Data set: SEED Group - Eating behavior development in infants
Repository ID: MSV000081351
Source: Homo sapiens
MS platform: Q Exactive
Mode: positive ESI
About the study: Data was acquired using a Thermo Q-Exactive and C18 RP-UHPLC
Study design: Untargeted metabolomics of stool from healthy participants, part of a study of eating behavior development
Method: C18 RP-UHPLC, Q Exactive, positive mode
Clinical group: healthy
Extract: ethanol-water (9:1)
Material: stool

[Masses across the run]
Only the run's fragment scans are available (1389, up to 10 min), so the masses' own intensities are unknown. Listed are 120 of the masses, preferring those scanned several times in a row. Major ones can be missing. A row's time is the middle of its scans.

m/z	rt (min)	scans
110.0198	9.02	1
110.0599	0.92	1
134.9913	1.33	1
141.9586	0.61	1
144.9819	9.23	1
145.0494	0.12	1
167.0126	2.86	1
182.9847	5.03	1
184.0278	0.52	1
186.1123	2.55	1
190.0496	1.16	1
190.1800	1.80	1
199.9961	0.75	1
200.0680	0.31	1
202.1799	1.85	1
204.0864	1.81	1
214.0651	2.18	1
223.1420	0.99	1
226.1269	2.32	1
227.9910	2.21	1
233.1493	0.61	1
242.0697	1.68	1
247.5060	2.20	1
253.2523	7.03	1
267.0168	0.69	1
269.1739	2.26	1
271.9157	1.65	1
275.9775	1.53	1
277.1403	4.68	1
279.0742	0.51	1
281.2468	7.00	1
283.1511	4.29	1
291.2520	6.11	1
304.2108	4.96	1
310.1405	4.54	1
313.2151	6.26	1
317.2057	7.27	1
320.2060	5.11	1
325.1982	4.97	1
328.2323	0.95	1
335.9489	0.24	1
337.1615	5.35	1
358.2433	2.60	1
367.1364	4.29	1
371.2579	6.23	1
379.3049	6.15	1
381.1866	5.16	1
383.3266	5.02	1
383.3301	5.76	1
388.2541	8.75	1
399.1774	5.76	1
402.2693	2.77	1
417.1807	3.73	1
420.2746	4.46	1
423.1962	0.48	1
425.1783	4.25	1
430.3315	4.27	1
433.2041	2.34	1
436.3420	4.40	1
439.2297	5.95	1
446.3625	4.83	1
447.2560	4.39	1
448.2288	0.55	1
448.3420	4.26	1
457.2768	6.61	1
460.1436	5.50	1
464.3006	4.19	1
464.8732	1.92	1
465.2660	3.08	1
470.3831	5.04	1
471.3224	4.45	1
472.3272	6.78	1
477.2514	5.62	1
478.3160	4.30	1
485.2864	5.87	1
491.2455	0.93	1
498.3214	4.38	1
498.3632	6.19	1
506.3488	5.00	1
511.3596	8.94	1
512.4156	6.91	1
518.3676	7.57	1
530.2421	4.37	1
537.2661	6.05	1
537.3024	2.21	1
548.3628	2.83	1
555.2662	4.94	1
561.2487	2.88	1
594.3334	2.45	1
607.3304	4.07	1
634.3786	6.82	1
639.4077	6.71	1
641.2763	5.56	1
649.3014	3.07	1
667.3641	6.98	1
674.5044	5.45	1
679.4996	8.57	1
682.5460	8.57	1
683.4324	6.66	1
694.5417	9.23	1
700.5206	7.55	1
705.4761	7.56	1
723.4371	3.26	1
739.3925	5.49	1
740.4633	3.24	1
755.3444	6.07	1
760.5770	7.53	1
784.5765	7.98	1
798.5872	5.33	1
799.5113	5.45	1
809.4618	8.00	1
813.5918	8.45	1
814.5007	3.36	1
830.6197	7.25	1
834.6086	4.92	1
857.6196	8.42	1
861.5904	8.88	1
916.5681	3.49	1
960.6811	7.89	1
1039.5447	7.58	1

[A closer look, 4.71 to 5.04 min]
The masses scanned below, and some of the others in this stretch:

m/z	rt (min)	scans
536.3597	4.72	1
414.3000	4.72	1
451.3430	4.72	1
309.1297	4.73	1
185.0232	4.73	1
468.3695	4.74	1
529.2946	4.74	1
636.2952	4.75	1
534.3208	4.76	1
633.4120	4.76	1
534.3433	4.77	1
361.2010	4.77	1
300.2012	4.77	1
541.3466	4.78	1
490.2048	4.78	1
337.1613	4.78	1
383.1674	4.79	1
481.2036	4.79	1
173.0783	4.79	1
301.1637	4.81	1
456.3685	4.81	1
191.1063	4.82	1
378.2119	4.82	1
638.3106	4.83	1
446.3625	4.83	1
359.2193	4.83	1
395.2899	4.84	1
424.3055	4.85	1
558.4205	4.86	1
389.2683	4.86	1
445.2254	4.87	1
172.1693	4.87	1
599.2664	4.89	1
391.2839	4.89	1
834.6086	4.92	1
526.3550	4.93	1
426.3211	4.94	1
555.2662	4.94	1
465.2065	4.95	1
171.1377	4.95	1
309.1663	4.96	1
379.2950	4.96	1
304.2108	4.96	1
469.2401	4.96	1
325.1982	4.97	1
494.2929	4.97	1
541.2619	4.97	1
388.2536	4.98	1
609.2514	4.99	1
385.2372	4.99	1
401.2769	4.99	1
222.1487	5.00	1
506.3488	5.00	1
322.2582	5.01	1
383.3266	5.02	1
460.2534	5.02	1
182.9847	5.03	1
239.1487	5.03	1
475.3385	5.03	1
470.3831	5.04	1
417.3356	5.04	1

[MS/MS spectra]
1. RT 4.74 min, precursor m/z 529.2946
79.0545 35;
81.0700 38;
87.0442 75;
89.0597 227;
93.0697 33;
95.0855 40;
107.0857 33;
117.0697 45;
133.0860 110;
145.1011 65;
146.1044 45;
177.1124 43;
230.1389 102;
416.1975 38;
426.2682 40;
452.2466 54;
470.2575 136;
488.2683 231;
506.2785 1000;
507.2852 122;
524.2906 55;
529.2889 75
Small ions: 145.1011 C11H13+, 89.0597 C4H9O2+, 87.0442 C4H7O2+. No confident formula. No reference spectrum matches.

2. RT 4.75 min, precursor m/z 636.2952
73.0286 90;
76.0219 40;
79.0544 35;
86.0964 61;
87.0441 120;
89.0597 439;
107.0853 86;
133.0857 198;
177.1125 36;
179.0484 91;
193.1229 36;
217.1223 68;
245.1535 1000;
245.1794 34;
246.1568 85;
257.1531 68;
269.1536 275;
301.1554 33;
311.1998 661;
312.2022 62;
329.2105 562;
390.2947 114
Small ions: 107.0853 C8H11+, 89.0597 C4H9O2+, 87.0441 C4H7O2+, 86.0964 C5H12N+, 73.0286 C3H5O2+. No confident formula. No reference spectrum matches.

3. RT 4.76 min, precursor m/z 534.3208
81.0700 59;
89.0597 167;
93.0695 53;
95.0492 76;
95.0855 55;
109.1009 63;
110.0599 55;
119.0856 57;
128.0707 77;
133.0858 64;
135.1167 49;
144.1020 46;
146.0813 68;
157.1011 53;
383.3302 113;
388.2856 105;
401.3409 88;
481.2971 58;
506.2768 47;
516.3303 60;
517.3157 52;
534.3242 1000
Tentative composition C33H44NO5+. Another ion of the same compound would help confirm this. (p = 0.72).
Peak assignments: 534.3242 precursor | 481.2971 C33H39NO2+• | 388.2856 C24H38NO3+ | 157.1011 C12H13+ | 146.0813 C6H12NO3+ | 144.1020 C7H14NO2+ | 135.1167 C10H15+ | 128.0707 C6H10NO2+ | 119.0856 C9H11+ | 110.0599 C6H8NO+ | 109.1009 C8H13+ | 95.0855 C7H11+ | 95.0492 C6H7O+ | 93.0695 C7H9+ | 81.0700 C6H9+

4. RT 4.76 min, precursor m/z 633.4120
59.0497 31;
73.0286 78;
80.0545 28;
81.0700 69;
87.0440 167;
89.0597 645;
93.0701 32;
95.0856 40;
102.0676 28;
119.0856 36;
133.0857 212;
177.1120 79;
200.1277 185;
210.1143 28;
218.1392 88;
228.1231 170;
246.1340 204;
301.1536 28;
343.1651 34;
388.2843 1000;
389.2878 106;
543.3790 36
Small ions: 89.0597 C4H9O2+, 87.0440 C4H7O2+, 81.0700 C6H9+, 73.0286 C3H5O2+. No confident formula. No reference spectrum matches.

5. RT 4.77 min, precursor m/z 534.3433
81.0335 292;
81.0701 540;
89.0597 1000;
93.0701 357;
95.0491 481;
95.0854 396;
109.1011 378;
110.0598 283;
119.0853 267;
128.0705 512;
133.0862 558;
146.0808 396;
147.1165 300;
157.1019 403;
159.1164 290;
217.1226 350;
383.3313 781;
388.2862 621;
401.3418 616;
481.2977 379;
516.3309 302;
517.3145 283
Tentative composition C30H48NO7+. This scan alone may not settle the call. (p = 0.88).
Peak assignments: 517.3145 C30H45O7+ | 516.3309 C30H46NO6+ | 401.3418 C27H45O2+ | 383.3313 C27H43O+ | 217.1226 C14H17O2+ | 159.1164 C12H15+ | 157.1019 C12H13+ | 147.1165 C11H15+ | 146.0808 C6H12NO3+ | 128.0705 C6H10NO2+ | 119.0853 C9H11+ | 110.0598 C6H8NO+ | 109.1011 C8H13+ | 95.0854 C7H11+ | 95.0491 C6H7O+ | 93.0701 C7H9+ | 81.0701 C6H9+ | 81.0335 C5H5O+

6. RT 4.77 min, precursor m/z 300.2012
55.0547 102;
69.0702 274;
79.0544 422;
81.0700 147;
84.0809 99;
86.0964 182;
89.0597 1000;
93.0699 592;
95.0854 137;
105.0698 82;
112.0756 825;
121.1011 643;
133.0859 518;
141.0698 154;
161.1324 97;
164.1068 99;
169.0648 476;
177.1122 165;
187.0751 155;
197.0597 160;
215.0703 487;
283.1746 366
Tentative composition C12H30NO7+. This scan alone may not settle the call. (p = 0.84).
Peak assignments: 283.1746 C12H27O7+ | 164.1068 C10H14NO+ | 141.0698 C11H9+ | 121.1011 C9H13+ | 105.0698 C8H9+ | 95.0854 C7H11+ | 93.0699 C7H9+ | 89.0597 C4H9O2+ | 81.0700 C6H9+ | 79.0544 C6H7+ | 69.0702 C5H9+ | 55.0547 C4H7+

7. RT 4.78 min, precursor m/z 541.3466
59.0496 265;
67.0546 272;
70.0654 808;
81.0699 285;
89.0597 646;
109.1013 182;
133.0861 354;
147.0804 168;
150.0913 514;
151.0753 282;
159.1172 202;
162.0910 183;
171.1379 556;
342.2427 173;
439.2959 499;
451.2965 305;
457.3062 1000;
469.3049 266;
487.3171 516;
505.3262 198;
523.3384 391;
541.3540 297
Tentative composition C28H49N2O8+. (p = 0.59).
Peak assignments: 541.3540 precursor | 523.3384 C28H47N2O7+ | 505.3262 C28H45N2O6+ | 487.3171 C28H43N2O5+ | 469.3049 C28H41N2O4+ | 457.3062 C27H41N2O4+ | 451.2965 C28H39N2O3+ | 439.2959 C27H39N2O3+ | 171.1379 C10H19O2+ | 162.0910 C10H12NO+ | 159.1172 C12H15+ | 151.0753 C9H11O2+ | 150.0913 C9H12NO+ | 147.0804 C10H11O+ | 109.1013 C8H13+ | 81.0699 C6H9+ | 70.0654 C4H8N+ | 67.0546 C5H7+ | 59.0496 C3H7O+

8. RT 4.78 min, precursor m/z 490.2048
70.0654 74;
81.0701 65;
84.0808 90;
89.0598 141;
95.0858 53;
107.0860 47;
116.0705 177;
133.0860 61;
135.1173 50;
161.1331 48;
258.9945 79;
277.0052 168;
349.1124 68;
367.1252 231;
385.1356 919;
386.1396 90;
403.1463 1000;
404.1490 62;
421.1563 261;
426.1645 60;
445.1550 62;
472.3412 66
Small ions: 135.1173 C10H15+, 116.0705 C5H10NO2+, 95.0858 C7H11+, 89.0598 C4H9O2+, 84.0808 C5H10N+, 81.0701 C6H9+, 70.0654 C4H8N+. Tentative formulas, best first: C18H37NO12P+, score 0.10. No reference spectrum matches.

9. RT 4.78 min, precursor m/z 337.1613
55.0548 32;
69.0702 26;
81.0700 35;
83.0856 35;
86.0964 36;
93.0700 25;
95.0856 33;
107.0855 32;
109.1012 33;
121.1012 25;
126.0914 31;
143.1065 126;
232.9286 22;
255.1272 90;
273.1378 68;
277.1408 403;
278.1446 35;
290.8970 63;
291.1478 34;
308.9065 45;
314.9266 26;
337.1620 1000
Likely formula C16H26O6 ([M+Na]+, ion C16H26NaO6+). (p = 0.89).
Peak assignments: 337.1620 precursor | 277.1408 C14H22NaO4+ | 143.1065 C8H15O2+ | 121.1012 C9H13+ | 109.1012 C8H13+ | 107.0855 C8H11+ | 95.0856 C7H11+ | 93.0700 C7H9+ | 83.0856 C6H11+ | 81.0700 C6H9+ | 69.0702 C5H9+ | 55.0548 C4H7+

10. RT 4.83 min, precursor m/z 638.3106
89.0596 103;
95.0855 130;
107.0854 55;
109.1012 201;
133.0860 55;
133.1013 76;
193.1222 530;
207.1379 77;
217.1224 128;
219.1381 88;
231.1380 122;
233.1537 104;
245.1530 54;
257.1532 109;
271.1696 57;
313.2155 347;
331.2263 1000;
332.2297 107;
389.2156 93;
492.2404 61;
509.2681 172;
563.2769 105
Neutral losses: C5H7NO3 to 509.2681. Small ions: 109.1012 C8H13+, 107.0854 C8H11+, 95.0855 C7H11+, 89.0596 C4H9O2+. No confident formula. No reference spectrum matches.

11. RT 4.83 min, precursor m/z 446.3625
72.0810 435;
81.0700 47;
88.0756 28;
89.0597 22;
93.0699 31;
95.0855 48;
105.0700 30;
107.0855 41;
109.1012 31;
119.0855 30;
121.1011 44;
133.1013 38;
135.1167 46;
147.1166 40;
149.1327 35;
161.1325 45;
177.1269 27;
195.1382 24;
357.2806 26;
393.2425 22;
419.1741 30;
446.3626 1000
Ion formula C28H48NO3+; adduct and structure open. (p = 0.94). Class: Steroids and steroid derivatives.
Peak assignments: 446.3626 precursor | 195.1382 C12H19O2+ | 177.1269 C12H17O+ | 161.1325 C12H17+ | 149.1327 C11H17+ | 147.1166 C11H15+ | 135.1167 C10H15+ | 121.1011 C9H13+ | 119.0855 C9H11+ | 109.1012 C8H13+ | 107.0855 C8H11+ | 105.0700 C8H9+ | 95.0855 C7H11+ | 93.0699 C7H9+ | 88.0756 C4H10NO+ | 81.0700 C6H9+ | 72.0810 C4H10N+

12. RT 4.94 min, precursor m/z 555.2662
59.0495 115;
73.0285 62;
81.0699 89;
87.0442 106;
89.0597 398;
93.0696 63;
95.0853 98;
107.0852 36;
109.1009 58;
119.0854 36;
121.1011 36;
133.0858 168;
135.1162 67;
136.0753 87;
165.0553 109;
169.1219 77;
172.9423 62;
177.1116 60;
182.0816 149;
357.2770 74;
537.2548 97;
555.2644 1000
Neutral losses: H2O to 537.2548. Small ions: 136.0753 C8H10NO+, 135.1162 C10H15+, 121.1011 C9H13+, 119.0854 C9H11+, 109.1009 C8H13+, 107.0852 C8H11+, 95.0853 C7H11+, 93.0696 C7H9+, 89.0597 C4H9O2+, 87.0442 C4H7O2+, 81.0699 C6H9+, 73.0285 C3H5O2+, 59.0495 C3H7O+. Tentative formulas, best first: C28H40N2NaO8+, score 0.22; C25H39N4O10+, score 0.15. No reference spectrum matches.

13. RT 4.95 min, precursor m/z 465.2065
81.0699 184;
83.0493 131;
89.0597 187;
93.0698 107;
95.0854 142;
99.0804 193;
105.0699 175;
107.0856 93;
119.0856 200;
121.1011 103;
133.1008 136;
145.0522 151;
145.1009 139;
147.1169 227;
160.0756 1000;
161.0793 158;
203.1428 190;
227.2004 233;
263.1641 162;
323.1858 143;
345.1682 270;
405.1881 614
Tentative formulas, best first: C19H33N2O11+, score 0.52. If right, neutral C19H32N2O11, [M+H]+. If C19H33N2O11+: fragments: 405.1881 C17H29N2O9+, 323.1858 C18H27O5+, 263.1641 C16H23O3+, 227.2004 C14H27O2+, 203.1428 C14H19O+, 160.0756 C10H10NO+, 147.1169 C11H15+, 145.1009 C11H13+, 121.1011 C9H13+, 119.0856 C9H11+, 107.0856 C8H11+, 105.0699 C8H9+, 99.0804 C6H11O+, 95.0854 C7H11+, 93.0698 C7H9+, 89.0597 C4H9O2+, 83.0493 C5H7O+, 81.0699 C6H9+. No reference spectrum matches.

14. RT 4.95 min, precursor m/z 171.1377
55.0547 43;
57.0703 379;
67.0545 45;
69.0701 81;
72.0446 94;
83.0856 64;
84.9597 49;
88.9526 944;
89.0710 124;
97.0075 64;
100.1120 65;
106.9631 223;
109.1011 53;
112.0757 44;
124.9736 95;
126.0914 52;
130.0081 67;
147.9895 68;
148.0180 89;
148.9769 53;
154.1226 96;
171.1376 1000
Ion formula C10H19O2+; adduct and structure open.

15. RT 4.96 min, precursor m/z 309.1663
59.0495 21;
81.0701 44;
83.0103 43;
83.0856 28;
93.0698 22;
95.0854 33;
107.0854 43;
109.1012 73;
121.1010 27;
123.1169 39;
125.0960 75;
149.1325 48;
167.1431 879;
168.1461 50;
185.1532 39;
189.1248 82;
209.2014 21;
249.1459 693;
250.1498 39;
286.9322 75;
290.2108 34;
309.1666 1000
Tentative composition C15H26NaO5+. This scan alone may not settle the call. (p = 0.70).
Peak assignments: 309.1666 precursor | 249.1459 C13H22NaO3+ | 189.1248 C11H18NaO+ | 185.1532 C11H21O2+ | 167.1431 C11H19O+ | 149.1325 C11H17+ | 125.0960 C8H13O+ | 123.1169 C9H15+ | 109.1012 C8H13+ | 107.0854 C8H11+ | 83.0103 C2H4NaO2+ | 81.0701 C6H9+

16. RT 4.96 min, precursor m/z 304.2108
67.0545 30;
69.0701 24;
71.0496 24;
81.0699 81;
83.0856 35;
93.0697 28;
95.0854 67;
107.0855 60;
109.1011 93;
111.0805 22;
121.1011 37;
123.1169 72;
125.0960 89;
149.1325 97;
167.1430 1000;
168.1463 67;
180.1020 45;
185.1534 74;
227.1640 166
Likely formula C15H26O5 ([M+NH4]+, ion C15H30NO5+). (p = 0.81).
Peak assignments: 227.1640 C13H23O3+ | 185.1534 C11H21O2+ | 167.1430 C11H19O+ | 149.1325 C11H17+ | 125.0960 C8H13O+ | 123.1169 C9H15+ | 109.1011 C8H13+ | 107.0855 C8H11+ | 95.0854 C7H11+ | 81.0699 C6H9+

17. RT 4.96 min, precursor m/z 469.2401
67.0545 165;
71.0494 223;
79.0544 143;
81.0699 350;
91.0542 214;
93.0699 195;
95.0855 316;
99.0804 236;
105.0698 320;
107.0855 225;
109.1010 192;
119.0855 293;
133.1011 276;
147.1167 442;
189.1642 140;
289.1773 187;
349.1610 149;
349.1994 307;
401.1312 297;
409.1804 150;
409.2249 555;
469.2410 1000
Tentative composition C22H38NaO9+. The call may need more than this one scan. (p = 0.54).
Peak assignments: 469.2410 precursor | 349.1610 C17H26NaO6+ | 289.1773 C16H26NaO3+ | 189.1642 C14H21+ | 147.1167 C11H15+ | 119.0855 C9H11+ | 109.1010 C8H13+ | 107.0855 C8H11+ | 105.0698 C8H9+ | 99.0804 C6H11O+ | 95.0855 C7H11+ | 93.0699 C7H9+ | 91.0542 C7H7+ | 81.0699 C6H9+ | 79.0544 C6H7+ | 71.0494 C4H7O+ | 67.0545 C5H7+

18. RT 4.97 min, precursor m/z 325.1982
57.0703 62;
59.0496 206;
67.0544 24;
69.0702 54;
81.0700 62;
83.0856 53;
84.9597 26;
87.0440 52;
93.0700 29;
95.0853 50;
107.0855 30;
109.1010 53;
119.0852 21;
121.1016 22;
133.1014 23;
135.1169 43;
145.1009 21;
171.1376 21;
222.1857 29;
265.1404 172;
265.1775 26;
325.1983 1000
Likely formula C16H30O5 ([M+Na]+, ion C16H30NaO5+). (p = 0.76).
Peak assignments: 325.1983 precursor | 265.1775 C14H26NaO3+ | 265.1404 C13H22NaO4+ | 171.1376 C10H19O2+ | 145.1009 C11H13+ | 135.1169 C10H15+ | 121.1016 C9H13+ | 119.0852 C9H11+ | 109.1010 C8H13+ | 107.0855 C8H11+ | 95.0853 C7H11+ | 93.0700 C7H9+ | 87.0440 C4H7O2+ | 83.0856 C6H11+ | 81.0700 C6H9+ | 69.0702 C5H9+ | 67.0544 C5H7+ | 59.0496 C3H7O+ | 57.0703 C4H9+

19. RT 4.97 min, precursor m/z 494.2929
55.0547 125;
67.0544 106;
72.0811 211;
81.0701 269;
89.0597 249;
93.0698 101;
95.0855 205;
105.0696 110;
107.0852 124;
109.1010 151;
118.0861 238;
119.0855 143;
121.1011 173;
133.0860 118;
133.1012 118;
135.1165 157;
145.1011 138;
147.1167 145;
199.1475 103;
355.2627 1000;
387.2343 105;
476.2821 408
Ion formula C27H44NO5S+; adduct and structure open. (p = 0.96).
Peak assignments: 476.2821 C27H42NO4S+ | 387.2343 C24H35O2S+ | 355.2627 C24H35O2+ | 199.1475 C15H19+ | 147.1167 C11H15+ | 145.1011 C11H13+ | 135.1165 C10H15+ | 121.1011 C9H13+ | 119.0855 C9H11+ | 118.0861 C5H12NO2+ | 109.1010 C8H13+ | 107.0852 C8H11+ | 105.0696 C8H9+ | 95.0855 C7H11+ | 93.0698 C7H9+ | 81.0701 C6H9+ | 72.0811 C4H10N+ | 67.0544 C5H7+ | 55.0547 C4H7+

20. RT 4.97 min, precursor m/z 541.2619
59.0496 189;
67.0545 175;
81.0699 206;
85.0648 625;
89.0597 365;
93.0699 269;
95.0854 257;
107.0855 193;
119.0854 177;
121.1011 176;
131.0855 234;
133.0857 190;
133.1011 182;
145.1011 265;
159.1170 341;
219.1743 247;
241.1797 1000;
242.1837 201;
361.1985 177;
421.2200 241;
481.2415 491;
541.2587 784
Neutral losses: C2H4O2 to 481.2415, C6H12O6 to 361.1985. Small ions: 159.1170 C12H15+, 145.1011 C11H13+, 131.0855 C10H11+, 121.1011 C9H13+, 119.0854 C9H11+, 107.0855 C8H11+, 95.0854 C7H11+, 93.0699 C7H9+, 89.0597 C4H9O2+, 85.0648 C5H9O+, 81.0699 C6H9+, 67.0545 C5H7+, 59.0496 C3H7O+. No confident formula. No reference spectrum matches.

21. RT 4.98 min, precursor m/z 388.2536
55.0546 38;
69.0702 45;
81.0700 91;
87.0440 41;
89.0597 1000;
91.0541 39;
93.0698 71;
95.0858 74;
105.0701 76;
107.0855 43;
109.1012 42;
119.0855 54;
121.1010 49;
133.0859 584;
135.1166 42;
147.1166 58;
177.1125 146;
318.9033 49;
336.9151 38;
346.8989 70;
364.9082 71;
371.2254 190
Tentatively Octaethylene glycol, OCCOCCOCCOCCOCCOCCOCCOCCO (C16H34O9, [M+NH4]+). (p = 0.58). Class: Organooxygen compounds.
Chance of each structure for C16H34O9 [M+NH4]+: Octaethylene glycol, OCCOCCOCCOCCOCCOCCOCCOCCO, p=58% | something else, p=42%
Peak assignments: 177.1125 C8H17O4+ | 147.1166 C11H15+ | 135.1166 C10H15+ | 121.1010 C9H13+ | 119.0855 C9H11+ | 109.1012 C8H13+ | 107.0855 C8H11+ | 105.0701 C8H9+ | 95.0858 C7H11+ | 93.0698 C7H9+ | 89.0597 C4H9O2+ | 87.0440 C4H7O2+ | 81.0700 C6H9+ | 69.0702 C5H9+

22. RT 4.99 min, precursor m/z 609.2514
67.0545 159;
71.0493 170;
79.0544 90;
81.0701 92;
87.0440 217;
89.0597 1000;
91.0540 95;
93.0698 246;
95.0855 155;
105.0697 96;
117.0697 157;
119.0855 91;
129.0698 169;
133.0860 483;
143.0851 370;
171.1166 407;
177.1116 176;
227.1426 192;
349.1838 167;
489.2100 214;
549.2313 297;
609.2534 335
Likely formula C28H42O13 ([M+Na]+, ion C28H42NaO13+). (p = 0.77).
Peak assignments: 609.2534 precursor | 549.2313 C26H38NaO11+ | 349.1838 C14H30NaO8+ | 227.1426 C16H19O+ | 177.1116 C8H17O4+ | 171.1166 C13H15+ | 143.0851 C11H11+ | 129.0698 C10H9+ | 119.0855 C9H11+ | 117.0697 C9H9+ | 105.0697 C8H9+ | 95.0855 C7H11+ | 93.0698 C7H9+ | 91.0540 C7H7+ | 89.0597 C4H9O2+ | 87.0440 C4H7O2+ | 81.0701 C6H9+ | 79.0544 C6H7+ | 71.0493 C4H7O+ | 67.0545 C5H7+

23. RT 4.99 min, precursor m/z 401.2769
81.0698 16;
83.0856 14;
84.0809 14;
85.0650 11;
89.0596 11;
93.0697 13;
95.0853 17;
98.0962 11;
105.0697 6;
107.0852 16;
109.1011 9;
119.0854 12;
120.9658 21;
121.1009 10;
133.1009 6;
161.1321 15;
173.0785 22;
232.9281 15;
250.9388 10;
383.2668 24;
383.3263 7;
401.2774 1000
Tentative composition C22H38N2NaO3+. Another ion of the same compound would help confirm this. (p = 0.76).
Peak assignments: 401.2774 precursor | 383.2668 C22H36N2NaO2+ | 161.1321 C12H17+ | 121.1009 C9H13+ | 119.0854 C9H11+ | 109.1011 C8H13+ | 107.0852 C8H11+ | 105.0697 C8H9+ | 98.0962 C6H12N+ | 95.0853 C7H11+ | 93.0697 C7H9+ | 85.0650 C5H9O+ | 84.0809 C5H10N+ | 83.0856 C6H11+ | 81.0698 C6H9+

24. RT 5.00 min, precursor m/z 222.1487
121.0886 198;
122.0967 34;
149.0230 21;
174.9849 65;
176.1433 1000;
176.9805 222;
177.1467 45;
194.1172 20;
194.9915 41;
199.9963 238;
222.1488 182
Tentative composition C13H20NO2+. The call may need more than this one scan. (p = 0.73).
Peak assignments: 222.1488 precursor | 176.1433 C12H18N+ | 121.0886 C8H11N+•

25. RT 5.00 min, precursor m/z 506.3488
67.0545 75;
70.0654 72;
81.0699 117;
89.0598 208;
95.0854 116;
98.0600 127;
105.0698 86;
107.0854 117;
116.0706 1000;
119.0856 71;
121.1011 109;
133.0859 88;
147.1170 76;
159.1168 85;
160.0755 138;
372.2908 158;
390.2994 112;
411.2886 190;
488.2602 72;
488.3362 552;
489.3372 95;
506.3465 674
Tentative composition C29H48NO6+. (p = 0.70).
Peak assignments: 506.3465 precursor | 488.3362 C29H46NO5+ | 411.2886 C27H39O3+ | 390.2994 C24H40NO3+ | 372.2908 C24H38NO2+ | 160.0755 C10H10NO+ | 159.1168 C12H15+ | 147.1170 C11H15+ | 121.1011 C9H13+ | 119.0856 C9H11+ | 116.0706 C5H10NO2+ | 107.0854 C8H11+ | 105.0698 C8H9+ | 98.0600 C5H8NO+ | 95.0854 C7H11+ | 81.0699 C6H9+ | 70.0654 C4H8N+ | 67.0545 C5H7+

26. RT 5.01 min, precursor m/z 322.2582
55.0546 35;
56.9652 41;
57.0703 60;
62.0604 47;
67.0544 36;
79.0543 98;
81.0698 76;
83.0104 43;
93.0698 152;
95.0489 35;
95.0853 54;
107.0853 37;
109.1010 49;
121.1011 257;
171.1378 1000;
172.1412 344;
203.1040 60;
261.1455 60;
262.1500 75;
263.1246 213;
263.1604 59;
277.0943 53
Tentative composition C16H36NO5+. The call may need more than this one scan. (p = 0.65).
Chance of each structure for C16H32O5 [M+NH4]+: 2-[2-(2-hydroxyethoxy)ethoxy]ethyl decanoate, CCCCCCCCCC(=O)OCCOCCOCCO, p=30% | something else, p=70%
Peak assignments: 171.1378 C10H19O2+ | 121.1011 C9H13+ | 109.1010 C8H13+ | 95.0853 C7H11+ | 93.0698 C7H9+ | 81.0698 C6H9+ | 79.0543 C6H7+ | 57.0703 C4H9+

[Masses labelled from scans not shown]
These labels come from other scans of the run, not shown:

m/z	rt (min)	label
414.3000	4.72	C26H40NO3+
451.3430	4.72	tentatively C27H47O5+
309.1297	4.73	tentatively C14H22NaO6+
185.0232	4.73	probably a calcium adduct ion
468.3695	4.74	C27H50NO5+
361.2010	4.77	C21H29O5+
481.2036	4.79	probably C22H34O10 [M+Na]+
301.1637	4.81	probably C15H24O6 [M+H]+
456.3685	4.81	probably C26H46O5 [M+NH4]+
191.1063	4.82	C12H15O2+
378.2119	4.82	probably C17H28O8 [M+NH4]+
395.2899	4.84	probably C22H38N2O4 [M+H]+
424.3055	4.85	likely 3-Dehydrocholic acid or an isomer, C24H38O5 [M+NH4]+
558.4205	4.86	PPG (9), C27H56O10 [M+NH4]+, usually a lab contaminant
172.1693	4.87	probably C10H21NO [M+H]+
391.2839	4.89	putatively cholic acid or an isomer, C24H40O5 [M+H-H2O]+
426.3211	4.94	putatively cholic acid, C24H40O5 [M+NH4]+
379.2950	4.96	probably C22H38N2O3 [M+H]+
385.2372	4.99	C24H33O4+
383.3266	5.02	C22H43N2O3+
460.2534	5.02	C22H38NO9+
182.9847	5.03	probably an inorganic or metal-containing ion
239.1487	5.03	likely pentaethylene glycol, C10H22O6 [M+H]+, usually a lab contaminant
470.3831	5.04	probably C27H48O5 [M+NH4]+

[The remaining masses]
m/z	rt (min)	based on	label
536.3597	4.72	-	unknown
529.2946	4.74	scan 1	unknown
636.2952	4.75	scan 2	unknown
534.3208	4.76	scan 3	tentatively C33H44NO5+
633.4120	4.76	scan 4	unknown
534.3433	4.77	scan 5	tentatively C30H48NO7+
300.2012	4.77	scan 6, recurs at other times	tentatively C12H30NO7+ (perhaps background, or a peak's tail)
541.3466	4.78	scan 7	tentatively C28H49N2O8+
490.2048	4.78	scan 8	unknown
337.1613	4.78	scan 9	probably C16H26O6 [M+Na]+
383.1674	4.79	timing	probably [M+Na]+ of the molecule that gives 378.2119 (C17H28O8)
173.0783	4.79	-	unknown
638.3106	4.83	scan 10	unknown
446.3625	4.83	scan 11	C28H48NO3+
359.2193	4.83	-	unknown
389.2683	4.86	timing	probably [M+H-H2O]+ of the molecule that gives 424.3055 (likely 3-Dehydrocholic acid or an isomer)
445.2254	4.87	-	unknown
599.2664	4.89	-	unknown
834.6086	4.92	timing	probably [2M+NH4]+ of the molecule that gives 426.3211 (putatively cholic acid)
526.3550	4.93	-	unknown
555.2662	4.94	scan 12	unknown
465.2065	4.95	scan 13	unknown
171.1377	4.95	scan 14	probably C10H19O2+
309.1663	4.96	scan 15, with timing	probably [M+Na]+ of the molecule that gives 304.2108 (C15H26O5)
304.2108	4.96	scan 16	probably C15H26O5 [M+NH4]+
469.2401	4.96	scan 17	tentatively C22H38NaO9+
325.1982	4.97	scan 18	probably C16H30O5 [M+Na]+
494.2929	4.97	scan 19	C27H44NO5S+
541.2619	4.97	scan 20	unknown
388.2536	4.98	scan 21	tentatively Octaethylene glycol, C16H34O9 [M+NH4]+, usually a lab contaminant
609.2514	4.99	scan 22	probably C28H42O13 [M+Na]+
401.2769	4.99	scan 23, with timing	probably [M+Na]+ of the molecule that gives 379.2950 (C22H38N2O3)
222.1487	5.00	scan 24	tentatively C13H20NO2+
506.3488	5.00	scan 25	tentatively C29H48NO6+
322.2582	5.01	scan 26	tentatively C16H36NO5+
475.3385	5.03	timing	probably [M+Na]+ of the molecule that gives 470.3831 (C27H48O5)
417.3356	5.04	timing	probably [M+H-2H2O]+ of the molecule that gives 470.3831 (C27H48O5)

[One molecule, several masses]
- At 4.82 min, 2 masses probably come from one molecule, C17H28O8: 378.2119 [M+NH4]+ and 383.1674 [M+Na]+.
- At 4.85 min, 2 masses probably come from one molecule, likely 3-Dehydrocholic acid or an isomer (C24H38O5): 424.3055 [M+NH4]+ and 389.2683 [M+H-H2O]+.
- At 4.94 min, 2 masses probably come from one molecule, putatively cholic acid (C24H40O5): 426.3211 [M+NH4]+ and 834.6086 [2M+NH4]+.
- At 4.96 min, 2 masses probably come from one molecule, C22H38N2O3: 379.2950 [M+H]+ and 401.2769 [M+Na]+.
- At 4.96 min, 2 masses probably come from one molecule, C15H26O5: 304.2108 [M+NH4]+ and 309.1663 [M+Na]+.
- At 5.04 min, 3 masses probably come from one molecule, C27H48O5: 470.3831 [M+NH4]+, 475.3385 [M+Na]+ and 417.3356 [M+H-2H2O]+.